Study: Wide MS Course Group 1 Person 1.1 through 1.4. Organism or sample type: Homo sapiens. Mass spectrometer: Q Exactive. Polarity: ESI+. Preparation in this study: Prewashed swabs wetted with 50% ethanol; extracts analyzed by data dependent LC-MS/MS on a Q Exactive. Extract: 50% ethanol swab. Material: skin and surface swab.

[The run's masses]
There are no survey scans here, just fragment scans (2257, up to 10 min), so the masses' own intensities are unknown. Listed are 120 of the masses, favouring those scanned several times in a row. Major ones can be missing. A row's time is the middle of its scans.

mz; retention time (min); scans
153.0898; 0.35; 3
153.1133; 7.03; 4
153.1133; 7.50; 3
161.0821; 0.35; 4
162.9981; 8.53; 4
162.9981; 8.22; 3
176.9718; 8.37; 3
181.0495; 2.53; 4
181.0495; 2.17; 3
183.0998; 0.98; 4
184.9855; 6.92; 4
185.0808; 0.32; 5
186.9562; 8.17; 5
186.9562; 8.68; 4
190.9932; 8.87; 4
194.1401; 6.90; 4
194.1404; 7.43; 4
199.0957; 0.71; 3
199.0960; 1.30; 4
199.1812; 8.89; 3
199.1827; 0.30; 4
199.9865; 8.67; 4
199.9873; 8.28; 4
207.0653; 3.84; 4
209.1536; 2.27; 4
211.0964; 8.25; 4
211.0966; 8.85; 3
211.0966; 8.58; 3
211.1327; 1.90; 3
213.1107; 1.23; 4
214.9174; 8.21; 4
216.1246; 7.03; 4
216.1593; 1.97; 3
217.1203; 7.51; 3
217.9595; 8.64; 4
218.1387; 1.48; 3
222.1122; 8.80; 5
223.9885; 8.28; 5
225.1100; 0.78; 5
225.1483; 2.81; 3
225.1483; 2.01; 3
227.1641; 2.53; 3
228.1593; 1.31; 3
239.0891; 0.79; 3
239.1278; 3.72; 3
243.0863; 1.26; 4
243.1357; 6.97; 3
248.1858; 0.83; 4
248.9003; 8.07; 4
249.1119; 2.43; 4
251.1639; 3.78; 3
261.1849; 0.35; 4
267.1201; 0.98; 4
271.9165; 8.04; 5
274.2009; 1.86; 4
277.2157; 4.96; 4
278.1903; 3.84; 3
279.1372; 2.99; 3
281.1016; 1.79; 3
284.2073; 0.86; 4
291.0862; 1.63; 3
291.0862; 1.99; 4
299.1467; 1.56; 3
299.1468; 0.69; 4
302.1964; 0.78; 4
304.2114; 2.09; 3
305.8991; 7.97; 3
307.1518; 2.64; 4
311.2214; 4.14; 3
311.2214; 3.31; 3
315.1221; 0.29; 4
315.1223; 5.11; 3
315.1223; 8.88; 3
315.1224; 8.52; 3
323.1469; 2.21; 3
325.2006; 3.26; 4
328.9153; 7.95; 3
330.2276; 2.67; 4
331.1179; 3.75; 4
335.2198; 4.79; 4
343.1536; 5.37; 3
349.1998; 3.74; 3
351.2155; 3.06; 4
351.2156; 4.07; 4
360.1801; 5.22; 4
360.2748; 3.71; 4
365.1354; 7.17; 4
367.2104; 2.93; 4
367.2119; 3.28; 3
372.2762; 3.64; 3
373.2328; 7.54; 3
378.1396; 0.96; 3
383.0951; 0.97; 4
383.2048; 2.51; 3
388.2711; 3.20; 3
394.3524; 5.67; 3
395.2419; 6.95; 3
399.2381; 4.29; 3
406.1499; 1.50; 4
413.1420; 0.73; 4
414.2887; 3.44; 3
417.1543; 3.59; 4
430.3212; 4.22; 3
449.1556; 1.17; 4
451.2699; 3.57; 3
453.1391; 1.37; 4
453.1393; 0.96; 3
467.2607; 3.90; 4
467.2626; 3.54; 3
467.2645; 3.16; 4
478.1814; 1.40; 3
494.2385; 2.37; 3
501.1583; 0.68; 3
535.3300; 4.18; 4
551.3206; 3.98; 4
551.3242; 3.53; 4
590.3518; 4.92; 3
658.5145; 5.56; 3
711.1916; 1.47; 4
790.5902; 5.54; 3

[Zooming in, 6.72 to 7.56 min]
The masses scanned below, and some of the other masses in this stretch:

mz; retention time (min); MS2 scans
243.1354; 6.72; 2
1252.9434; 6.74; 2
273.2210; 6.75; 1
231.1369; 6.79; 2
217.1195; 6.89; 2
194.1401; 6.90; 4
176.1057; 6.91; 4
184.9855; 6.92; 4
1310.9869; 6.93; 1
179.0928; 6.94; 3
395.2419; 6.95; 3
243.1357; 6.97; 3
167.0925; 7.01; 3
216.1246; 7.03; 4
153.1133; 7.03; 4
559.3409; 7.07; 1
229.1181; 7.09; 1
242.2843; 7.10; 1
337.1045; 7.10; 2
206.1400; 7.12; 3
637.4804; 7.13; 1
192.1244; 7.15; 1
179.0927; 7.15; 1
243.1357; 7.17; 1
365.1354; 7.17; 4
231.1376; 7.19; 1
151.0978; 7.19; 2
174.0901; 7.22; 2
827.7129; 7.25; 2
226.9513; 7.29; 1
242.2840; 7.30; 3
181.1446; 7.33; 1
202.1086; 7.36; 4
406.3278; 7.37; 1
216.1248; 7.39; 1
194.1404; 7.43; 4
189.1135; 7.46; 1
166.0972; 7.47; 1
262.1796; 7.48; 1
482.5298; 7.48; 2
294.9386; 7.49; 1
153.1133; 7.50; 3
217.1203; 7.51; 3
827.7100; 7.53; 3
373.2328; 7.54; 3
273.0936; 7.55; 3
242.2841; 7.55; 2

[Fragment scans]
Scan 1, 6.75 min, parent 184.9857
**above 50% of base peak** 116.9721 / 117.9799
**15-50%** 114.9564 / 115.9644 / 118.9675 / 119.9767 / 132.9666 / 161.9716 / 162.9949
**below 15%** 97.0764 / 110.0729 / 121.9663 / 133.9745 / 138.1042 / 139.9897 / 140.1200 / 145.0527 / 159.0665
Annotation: Reads as inorganic or metal-containing ion.

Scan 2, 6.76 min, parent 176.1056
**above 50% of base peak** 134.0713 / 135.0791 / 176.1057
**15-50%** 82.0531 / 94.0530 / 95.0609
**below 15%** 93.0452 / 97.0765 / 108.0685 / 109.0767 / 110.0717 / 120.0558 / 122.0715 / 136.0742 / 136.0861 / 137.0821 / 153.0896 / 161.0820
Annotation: Small ions: 134.0713 C7H8N3+, 120.0558 C6H6N3+.

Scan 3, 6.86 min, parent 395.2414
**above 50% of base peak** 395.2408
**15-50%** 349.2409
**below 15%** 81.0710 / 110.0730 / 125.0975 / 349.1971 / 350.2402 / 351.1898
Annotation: Ion formula probably C22H35O6+. This scan alone may not settle the call.

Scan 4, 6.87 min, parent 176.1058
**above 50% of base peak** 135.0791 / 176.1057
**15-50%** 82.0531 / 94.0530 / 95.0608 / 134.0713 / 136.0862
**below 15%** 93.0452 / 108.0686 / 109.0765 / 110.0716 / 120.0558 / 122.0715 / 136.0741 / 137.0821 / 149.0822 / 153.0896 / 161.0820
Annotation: Small ions: 134.0713 C7H8N3+, 122.0715 C6H8N3+, 120.0558 C6H6N3+.

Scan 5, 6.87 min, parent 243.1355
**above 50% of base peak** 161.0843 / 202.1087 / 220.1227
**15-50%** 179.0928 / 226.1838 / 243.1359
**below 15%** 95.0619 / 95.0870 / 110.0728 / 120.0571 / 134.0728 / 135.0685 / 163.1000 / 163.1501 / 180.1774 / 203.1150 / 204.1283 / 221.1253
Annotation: Ion formula C12H15N6+; adduct and structure open. Another ion of the same compound would help confirm this. Much of the strong signal is not assigned to this ion.

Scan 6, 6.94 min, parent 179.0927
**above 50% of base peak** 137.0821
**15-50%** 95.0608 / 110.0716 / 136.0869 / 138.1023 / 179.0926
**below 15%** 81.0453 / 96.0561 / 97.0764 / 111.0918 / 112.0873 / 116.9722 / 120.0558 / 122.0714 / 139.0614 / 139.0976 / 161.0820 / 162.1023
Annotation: Likely formula C8H10N4O ([M+H]+, ion C8H11N4O+).
Peak formulas, by exact mass:
m/z 179.0926 C8H11N4O+ precursor
m/z 161.0820 C8H9N4+ loss of H2O
m/z 139.0614 C5H7N4O+ loss of C3H4
m/z 137.0821 C6H9N4+ loss of C2H2O
m/z 136.0869 C7H10N3+ loss of HNCO
m/z 122.0714 C6H8N3+ loss of C2H3NO
m/z 120.0558 C6H6N3+ loss of C2H5NO
m/z 112.0873 C5H10N3+ loss of C3HNO
m/z 111.0918 C6H11N2+ loss of C2N2O
m/z 110.0716 C5H8N3+ loss of C3H3NO
m/z 97.0764 C5H9N2+ loss of C3H2N2O
m/z 96.0561 C4H6N3+ loss of C4H5NO
m/z 95.0608 C5H7N2+ loss of C3H4N2O
m/z 81.0453 C4H5N2+ loss of C4H6N2O

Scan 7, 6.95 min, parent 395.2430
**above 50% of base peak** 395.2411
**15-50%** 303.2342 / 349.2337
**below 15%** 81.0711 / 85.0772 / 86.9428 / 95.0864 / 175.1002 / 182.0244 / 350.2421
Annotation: Ion formula probably C22H35O6+. This scan alone may not settle the call.

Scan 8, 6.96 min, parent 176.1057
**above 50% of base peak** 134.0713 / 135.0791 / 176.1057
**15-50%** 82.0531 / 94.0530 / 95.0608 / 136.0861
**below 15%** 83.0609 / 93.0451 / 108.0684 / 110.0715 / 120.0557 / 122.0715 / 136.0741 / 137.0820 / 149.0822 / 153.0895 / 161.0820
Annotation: Small ions: 134.0713 C7H8N3+, 120.0557 C6H6N3+, 110.0715 C5H8N3+.

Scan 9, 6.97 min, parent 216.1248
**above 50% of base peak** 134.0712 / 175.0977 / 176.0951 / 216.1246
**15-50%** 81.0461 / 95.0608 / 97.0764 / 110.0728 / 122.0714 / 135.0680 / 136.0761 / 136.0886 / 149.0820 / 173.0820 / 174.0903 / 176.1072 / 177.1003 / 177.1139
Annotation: Ion formula C11H14N5+; adduct and structure open. This scan alone may not settle the call.

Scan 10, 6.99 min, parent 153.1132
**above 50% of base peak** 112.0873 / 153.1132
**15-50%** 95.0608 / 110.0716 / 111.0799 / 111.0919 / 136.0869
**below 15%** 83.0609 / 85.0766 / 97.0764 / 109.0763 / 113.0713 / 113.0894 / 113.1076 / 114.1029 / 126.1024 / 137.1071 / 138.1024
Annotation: Ion formula C7H13N4+; adduct and structure open.
Peak formulas, by exact mass:
m/z 153.1132 C7H13N4+ precursor
m/z 136.0869 C7H10N3+ loss of NH3
m/z 114.1029 C5H12N3+ loss of C2HN
m/z 112.0873 C5H10N3+ loss of C2H3N
m/z 111.0919 C6H11N2+ loss of CH2N2
m/z 110.0716 C5H8N3+ loss of C2H5N
m/z 109.0763 C6H9N2+ loss of CH4N2
m/z 97.0764 C5H9N2+ loss of C2H4N2
m/z 95.0608 C5H7N2+ loss of C2H6N2
m/z 85.0766 C4H9N2+ loss of C3H4N2
m/z 83.0609 C4H7N2+ loss of C3H6N2

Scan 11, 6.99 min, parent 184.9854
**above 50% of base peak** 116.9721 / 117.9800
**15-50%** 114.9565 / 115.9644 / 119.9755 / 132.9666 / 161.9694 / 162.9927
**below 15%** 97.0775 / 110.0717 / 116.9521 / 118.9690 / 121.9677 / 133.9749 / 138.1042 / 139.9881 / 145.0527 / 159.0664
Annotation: Reads as inorganic or metal-containing ion.

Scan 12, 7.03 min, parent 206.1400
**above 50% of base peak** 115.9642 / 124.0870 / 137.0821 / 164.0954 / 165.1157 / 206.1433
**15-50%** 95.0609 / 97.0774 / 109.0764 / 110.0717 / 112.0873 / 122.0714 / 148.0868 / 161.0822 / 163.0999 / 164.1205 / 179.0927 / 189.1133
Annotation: Losses from the precursor: NH3 to 189.1133, C2H7N to 161.0822. Small ions: 161.0822 C8H9N4+, 148.0868 C8H10N3+, 137.0821 C6H9N4+, 124.0870 C6H10N3+, 122.0714 C6H8N3+, 109.0764 C6H9N2+, 95.0609 C5H7N2+.

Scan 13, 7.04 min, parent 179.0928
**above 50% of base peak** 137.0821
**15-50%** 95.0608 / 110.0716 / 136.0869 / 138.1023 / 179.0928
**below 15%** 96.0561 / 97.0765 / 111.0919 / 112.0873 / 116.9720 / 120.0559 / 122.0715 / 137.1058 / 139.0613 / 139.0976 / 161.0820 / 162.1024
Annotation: Likely formula C8H10N4O ([M+H]+, ion C8H11N4O+).
Peak formulas, by exact mass:
m/z 179.0928 C8H11N4O+ precursor
m/z 161.0820 C8H9N4+ loss of H2O
m/z 139.0613 C5H7N4O+ loss of C3H4
m/z 137.0821 C6H9N4+ loss of C2H2O
m/z 136.0869 C7H10N3+ loss of HNCO
m/z 122.0715 C6H8N3+ loss of C2H3NO
m/z 120.0559 C6H6N3+ loss of C2H5NO
m/z 112.0873 C5H10N3+ loss of C3HNO
m/z 111.0919 C6H11N2+ loss of C2N2O
m/z 110.0716 C5H8N3+ loss of C3H3NO
m/z 97.0765 C5H9N2+ loss of C3H2N2O
m/z 96.0561 C4H6N3+ loss of C4H5NO
m/z 95.0608 C5H7N2+ loss of C3H4N2O

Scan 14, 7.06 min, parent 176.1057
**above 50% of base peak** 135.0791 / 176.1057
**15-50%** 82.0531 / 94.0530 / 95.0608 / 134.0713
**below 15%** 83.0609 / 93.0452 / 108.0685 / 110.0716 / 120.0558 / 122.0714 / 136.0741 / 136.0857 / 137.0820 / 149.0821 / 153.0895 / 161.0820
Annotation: Small ions: 134.0713 C7H8N3+, 120.0558 C6H6N3+.

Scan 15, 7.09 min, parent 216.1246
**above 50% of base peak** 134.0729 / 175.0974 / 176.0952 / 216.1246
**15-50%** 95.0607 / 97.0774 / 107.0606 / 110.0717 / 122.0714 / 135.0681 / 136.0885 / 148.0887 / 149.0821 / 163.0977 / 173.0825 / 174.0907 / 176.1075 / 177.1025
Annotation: Ion formula C11H14N5+; adduct and structure open. This scan alone may not settle the call.

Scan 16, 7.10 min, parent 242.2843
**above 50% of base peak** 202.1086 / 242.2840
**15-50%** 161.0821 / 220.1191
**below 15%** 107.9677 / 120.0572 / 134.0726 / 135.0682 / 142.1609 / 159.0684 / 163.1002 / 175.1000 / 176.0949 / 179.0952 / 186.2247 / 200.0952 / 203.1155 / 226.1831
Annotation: Ion formula probably C16H36N+. Much of the strong signal is not assigned to this ion.

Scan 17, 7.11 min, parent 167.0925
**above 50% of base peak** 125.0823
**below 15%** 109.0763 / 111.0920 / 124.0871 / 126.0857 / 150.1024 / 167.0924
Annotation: Likely formula C7H10N4O ([M+H]+, ion C7H11N4O+). Likely class: Organonitrogen compounds.
Candidates for C7H10N4O [M+H]+, with the chance of each:
CC(=O)Nc1nc(C)nc(C)n1 (in silico) 0.06
CC(=O)Nc1nnc(C)c(C)n1 (in silico) 0.05
N-[6-(methylamino)pyrimidin-4-yl]acetamide, CNc1cc(NC(C)=O)ncn1 0.04
other 0.85
Peak formulas, by exact mass:
m/z 167.0924 C7H11N4O+ precursor
m/z 125.0823 C5H9N4+ loss of C2H2O
m/z 124.0871 C6H10N3+ loss of HNCO
m/z 109.0763 C6H9N2+ loss of CH2N2O

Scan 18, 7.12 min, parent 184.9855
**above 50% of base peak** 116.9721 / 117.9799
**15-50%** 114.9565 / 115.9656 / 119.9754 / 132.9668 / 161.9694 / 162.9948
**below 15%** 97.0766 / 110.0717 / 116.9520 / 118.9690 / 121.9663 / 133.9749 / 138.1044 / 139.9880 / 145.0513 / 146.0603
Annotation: Reads as inorganic or metal-containing ion.

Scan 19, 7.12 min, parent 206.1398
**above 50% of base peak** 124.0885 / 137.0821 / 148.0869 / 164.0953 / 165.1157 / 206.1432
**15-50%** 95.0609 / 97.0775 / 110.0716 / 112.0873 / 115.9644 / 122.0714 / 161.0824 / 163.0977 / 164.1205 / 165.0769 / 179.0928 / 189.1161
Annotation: Losses from the precursor: C2H7N to 161.0824. Small ions: 161.0824 C8H9N4+, 148.0869 C8H10N3+, 137.0821 C6H9N4+, 122.0714 C6H8N3+, 95.0609 C5H7N2+.

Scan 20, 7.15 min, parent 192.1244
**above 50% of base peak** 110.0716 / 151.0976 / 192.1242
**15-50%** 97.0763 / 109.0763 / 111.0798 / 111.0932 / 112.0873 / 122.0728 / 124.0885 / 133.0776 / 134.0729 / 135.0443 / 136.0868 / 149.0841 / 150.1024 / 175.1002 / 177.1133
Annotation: Ion formula C9H14N5+; adduct and structure open.
Peak formulas, by exact mass:
m/z 192.1242 C9H14N5+ precursor
m/z 151.0976 C7H11N4+ loss of C2H3N
m/z 150.1024 C8H12N3+ loss of CH2N2
m/z 136.0868 C7H10N3+ loss of C2H4N2
m/z 112.0873 C5H10N3+ loss of C4H4N2
m/z 110.0716 C5H8N3+ loss of C4H6N2
m/z 109.0763 C6H9N2+ loss of C3H5N3
m/z 97.0763 C5H9N2+ loss of C4H5N3

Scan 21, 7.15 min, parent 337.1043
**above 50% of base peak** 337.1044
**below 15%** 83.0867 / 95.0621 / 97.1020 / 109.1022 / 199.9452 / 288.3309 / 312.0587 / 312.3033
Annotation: Ion formula probably C18H18NaO5+.

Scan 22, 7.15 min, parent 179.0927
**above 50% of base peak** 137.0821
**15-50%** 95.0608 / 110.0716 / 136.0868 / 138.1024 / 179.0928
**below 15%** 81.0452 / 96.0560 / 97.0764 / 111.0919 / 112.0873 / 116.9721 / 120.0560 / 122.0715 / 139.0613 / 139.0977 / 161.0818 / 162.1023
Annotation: Likely formula C8H10N4O ([M+H]+, ion C8H11N4O+).
Peak formulas, by exact mass:
m/z 179.0928 C8H11N4O+ precursor
m/z 161.0818 C8H9N4+ loss of H2O
m/z 139.0613 C5H7N4O+ loss of C3H4
m/z 137.0821 C6H9N4+ loss of C2H2O
m/z 136.0868 C7H10N3+ loss of HNCO
m/z 122.0715 C6H8N3+ loss of C2H3NO
m/z 120.0560 C6H6N3+ loss of C2H5NO
m/z 112.0873 C5H10N3+ loss of C3HNO
m/z 111.0919 C6H11N2+ loss of C2N2O
m/z 110.0716 C5H8N3+ loss of C3H3NO
m/z 97.0764 C5H9N2+ loss of C3H2N2O
m/z 96.0560 C4H6N3+ loss of C4H5NO
m/z 95.0608 C5H7N2+ loss of C3H4N2O
m/z 81.0452 C4H5N2+ loss of C4H6N2O

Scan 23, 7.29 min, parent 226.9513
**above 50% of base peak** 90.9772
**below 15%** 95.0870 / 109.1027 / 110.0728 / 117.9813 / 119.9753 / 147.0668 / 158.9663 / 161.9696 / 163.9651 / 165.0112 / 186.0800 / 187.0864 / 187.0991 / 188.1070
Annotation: Reads as salt cluster ion.

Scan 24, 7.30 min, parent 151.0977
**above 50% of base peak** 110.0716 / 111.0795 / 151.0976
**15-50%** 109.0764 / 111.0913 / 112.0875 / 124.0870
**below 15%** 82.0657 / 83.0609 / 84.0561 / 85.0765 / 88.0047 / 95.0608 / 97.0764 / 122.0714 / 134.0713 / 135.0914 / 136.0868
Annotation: Ion formula C7H11N4+; adduct and structure open.
Peak formulas, by exact mass:
m/z 151.0976 C7H11N4+ precursor
m/z 134.0713 C7H8N3+ loss of NH3
m/z 124.0870 C6H10N3+ loss of HCN
m/z 122.0714 C6H8N3+ loss of CH3N
m/z 112.0875 C5H10N3+ loss of C2HN
m/z 111.0913 C6H11N2+ loss of CN2
m/z 110.0716 C5H8N3+ loss of C2H3N
m/z 109.0764 C6H9N2+ loss of CH2N2
m/z 97.0764 C5H9N2+ loss of C2H2N2
m/z 95.0608 C5H7N2+ loss of C2H4N2
m/z 85.0765 C4H9N2+ loss of C3H2N2
m/z 84.0561 C3H6N3+ loss of C4H5N
m/z 83.0609 C4H7N2+ loss of C3H4N2
m/z 82.0657 C5H8N+ loss of C2H3N3

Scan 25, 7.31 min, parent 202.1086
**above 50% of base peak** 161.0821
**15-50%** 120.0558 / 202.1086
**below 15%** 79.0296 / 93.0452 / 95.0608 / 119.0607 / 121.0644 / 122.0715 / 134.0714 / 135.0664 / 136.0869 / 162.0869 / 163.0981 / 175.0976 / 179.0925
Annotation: Ion formula C10H12N5+; adduct and structure open.
Peak formulas, by exact mass:
m/z 202.1086 C10H12N5+ precursor
m/z 175.0976 C9H11N4+ loss of HCN
m/z 163.0981 C8H11N4+ loss of C2HN
m/z 161.0821 C8H9N4+ loss of C2H3N
m/z 136.0869 C7H10N3+ loss of C3H2N2
m/z 134.0714 C7H8N3+ loss of C3H4N2
m/z 122.0715 C6H8N3+ loss of C4H4N2
m/z 120.0558 C6H6N3+ loss of C4H6N2
m/z 93.0452 C5H5N2+
m/z 79.0296 C4H3N2+

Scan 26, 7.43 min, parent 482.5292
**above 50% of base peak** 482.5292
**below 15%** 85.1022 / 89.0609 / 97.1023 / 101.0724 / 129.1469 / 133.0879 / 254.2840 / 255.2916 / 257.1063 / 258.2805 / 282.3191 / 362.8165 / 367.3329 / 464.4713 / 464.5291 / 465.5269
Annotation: Ion formula probably C32H68NO+. This scan alone may not settle the call.

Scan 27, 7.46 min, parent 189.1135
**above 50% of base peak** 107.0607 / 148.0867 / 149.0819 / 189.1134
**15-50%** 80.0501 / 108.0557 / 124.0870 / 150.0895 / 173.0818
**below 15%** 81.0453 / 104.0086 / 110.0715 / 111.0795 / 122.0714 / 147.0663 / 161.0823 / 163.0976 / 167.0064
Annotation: Ion formula probably C10H13N4+.
Peak formulas, by exact mass:
m/z 189.1134 C10H13N4+ precursor
m/z 173.0818 C9H9N4+ loss of CH4
m/z 163.0976 C8H11N4+ loss of C2H2
m/z 161.0823 C8H9N4+ loss of C2H4
m/z 150.0895 C7H10N4+•
m/z 149.0819 C7H9N4+ loss of C3H4
m/z 148.0867 C8H10N3+ loss of C2H3N
m/z 147.0663 C7H7N4+ loss of C3H6
m/z 124.0870 C6H10N3+ loss of C4H3N
m/z 122.0714 C6H8N3+ loss of C4H5N
m/z 110.0715 C5H8N3+ loss of C5H5N
m/z 108.0557 C5H6N3+ loss of C5H7N
m/z 107.0607 C6H7N2+ loss of C4H6N2
m/z 81.0453 C4H5N2+
m/z 80.0501 C5H6N+

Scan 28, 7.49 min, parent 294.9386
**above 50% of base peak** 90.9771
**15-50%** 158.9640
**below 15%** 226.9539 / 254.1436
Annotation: Reads as salt cluster ion.

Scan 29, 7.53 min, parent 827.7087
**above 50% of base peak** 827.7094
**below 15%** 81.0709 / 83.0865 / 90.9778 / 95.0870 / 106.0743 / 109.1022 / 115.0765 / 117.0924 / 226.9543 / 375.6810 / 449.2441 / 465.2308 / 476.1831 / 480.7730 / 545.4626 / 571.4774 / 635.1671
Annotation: Ion formula probably C51H96NaO6+.

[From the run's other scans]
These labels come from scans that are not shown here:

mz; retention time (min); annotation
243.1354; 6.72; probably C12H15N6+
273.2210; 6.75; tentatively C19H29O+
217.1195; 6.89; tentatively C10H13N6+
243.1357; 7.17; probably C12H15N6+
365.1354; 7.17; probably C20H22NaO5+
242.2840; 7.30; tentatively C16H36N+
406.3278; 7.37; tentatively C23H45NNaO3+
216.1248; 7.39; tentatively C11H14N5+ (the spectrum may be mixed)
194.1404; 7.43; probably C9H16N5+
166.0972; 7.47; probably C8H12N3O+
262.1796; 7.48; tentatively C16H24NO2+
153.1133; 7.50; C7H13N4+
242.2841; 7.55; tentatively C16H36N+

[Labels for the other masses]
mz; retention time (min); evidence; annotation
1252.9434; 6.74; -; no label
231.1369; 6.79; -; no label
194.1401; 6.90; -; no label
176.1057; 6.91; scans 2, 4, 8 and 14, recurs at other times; no label (perhaps background, or a peak's tail)
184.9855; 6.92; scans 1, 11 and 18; probably an inorganic or metal-containing ion
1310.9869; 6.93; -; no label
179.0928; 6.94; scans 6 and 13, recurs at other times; probably C8H10N4O [M+H]+ (perhaps background, or a peak's tail)
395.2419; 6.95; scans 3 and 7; tentatively C22H35O6+
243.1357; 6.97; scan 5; probably C12H15N6+ (the spectrum may be mixed)
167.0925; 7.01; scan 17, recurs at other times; probably C7H10N4O [M+H]+ (perhaps background, or a peak's tail)
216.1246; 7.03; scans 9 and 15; probably C11H14N5+
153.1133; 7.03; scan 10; C7H13N4+
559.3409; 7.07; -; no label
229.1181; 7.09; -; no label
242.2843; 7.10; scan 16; tentatively C16H36N+ (the spectrum may be mixed)
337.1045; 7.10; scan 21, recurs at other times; tentatively C18H18NaO5+ (perhaps background, or a peak's tail)
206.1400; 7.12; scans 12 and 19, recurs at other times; no label (perhaps background, or a peak's tail)
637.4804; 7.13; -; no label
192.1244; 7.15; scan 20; C9H14N5+
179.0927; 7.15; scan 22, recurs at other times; probably C8H10N4O [M+H]+ (perhaps background, or a peak's tail)
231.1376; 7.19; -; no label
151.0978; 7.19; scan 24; C7H11N4+
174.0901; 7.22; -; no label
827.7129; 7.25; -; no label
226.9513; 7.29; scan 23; probably a salt cluster ion
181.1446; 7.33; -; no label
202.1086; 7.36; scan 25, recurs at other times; C10H12N5+ (perhaps background, or a peak's tail)
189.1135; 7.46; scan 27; tentatively C10H13N4+
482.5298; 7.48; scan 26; tentatively C32H68NO+
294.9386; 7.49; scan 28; probably a salt cluster ion
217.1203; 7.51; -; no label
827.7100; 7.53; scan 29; tentatively C51H96NaO6+
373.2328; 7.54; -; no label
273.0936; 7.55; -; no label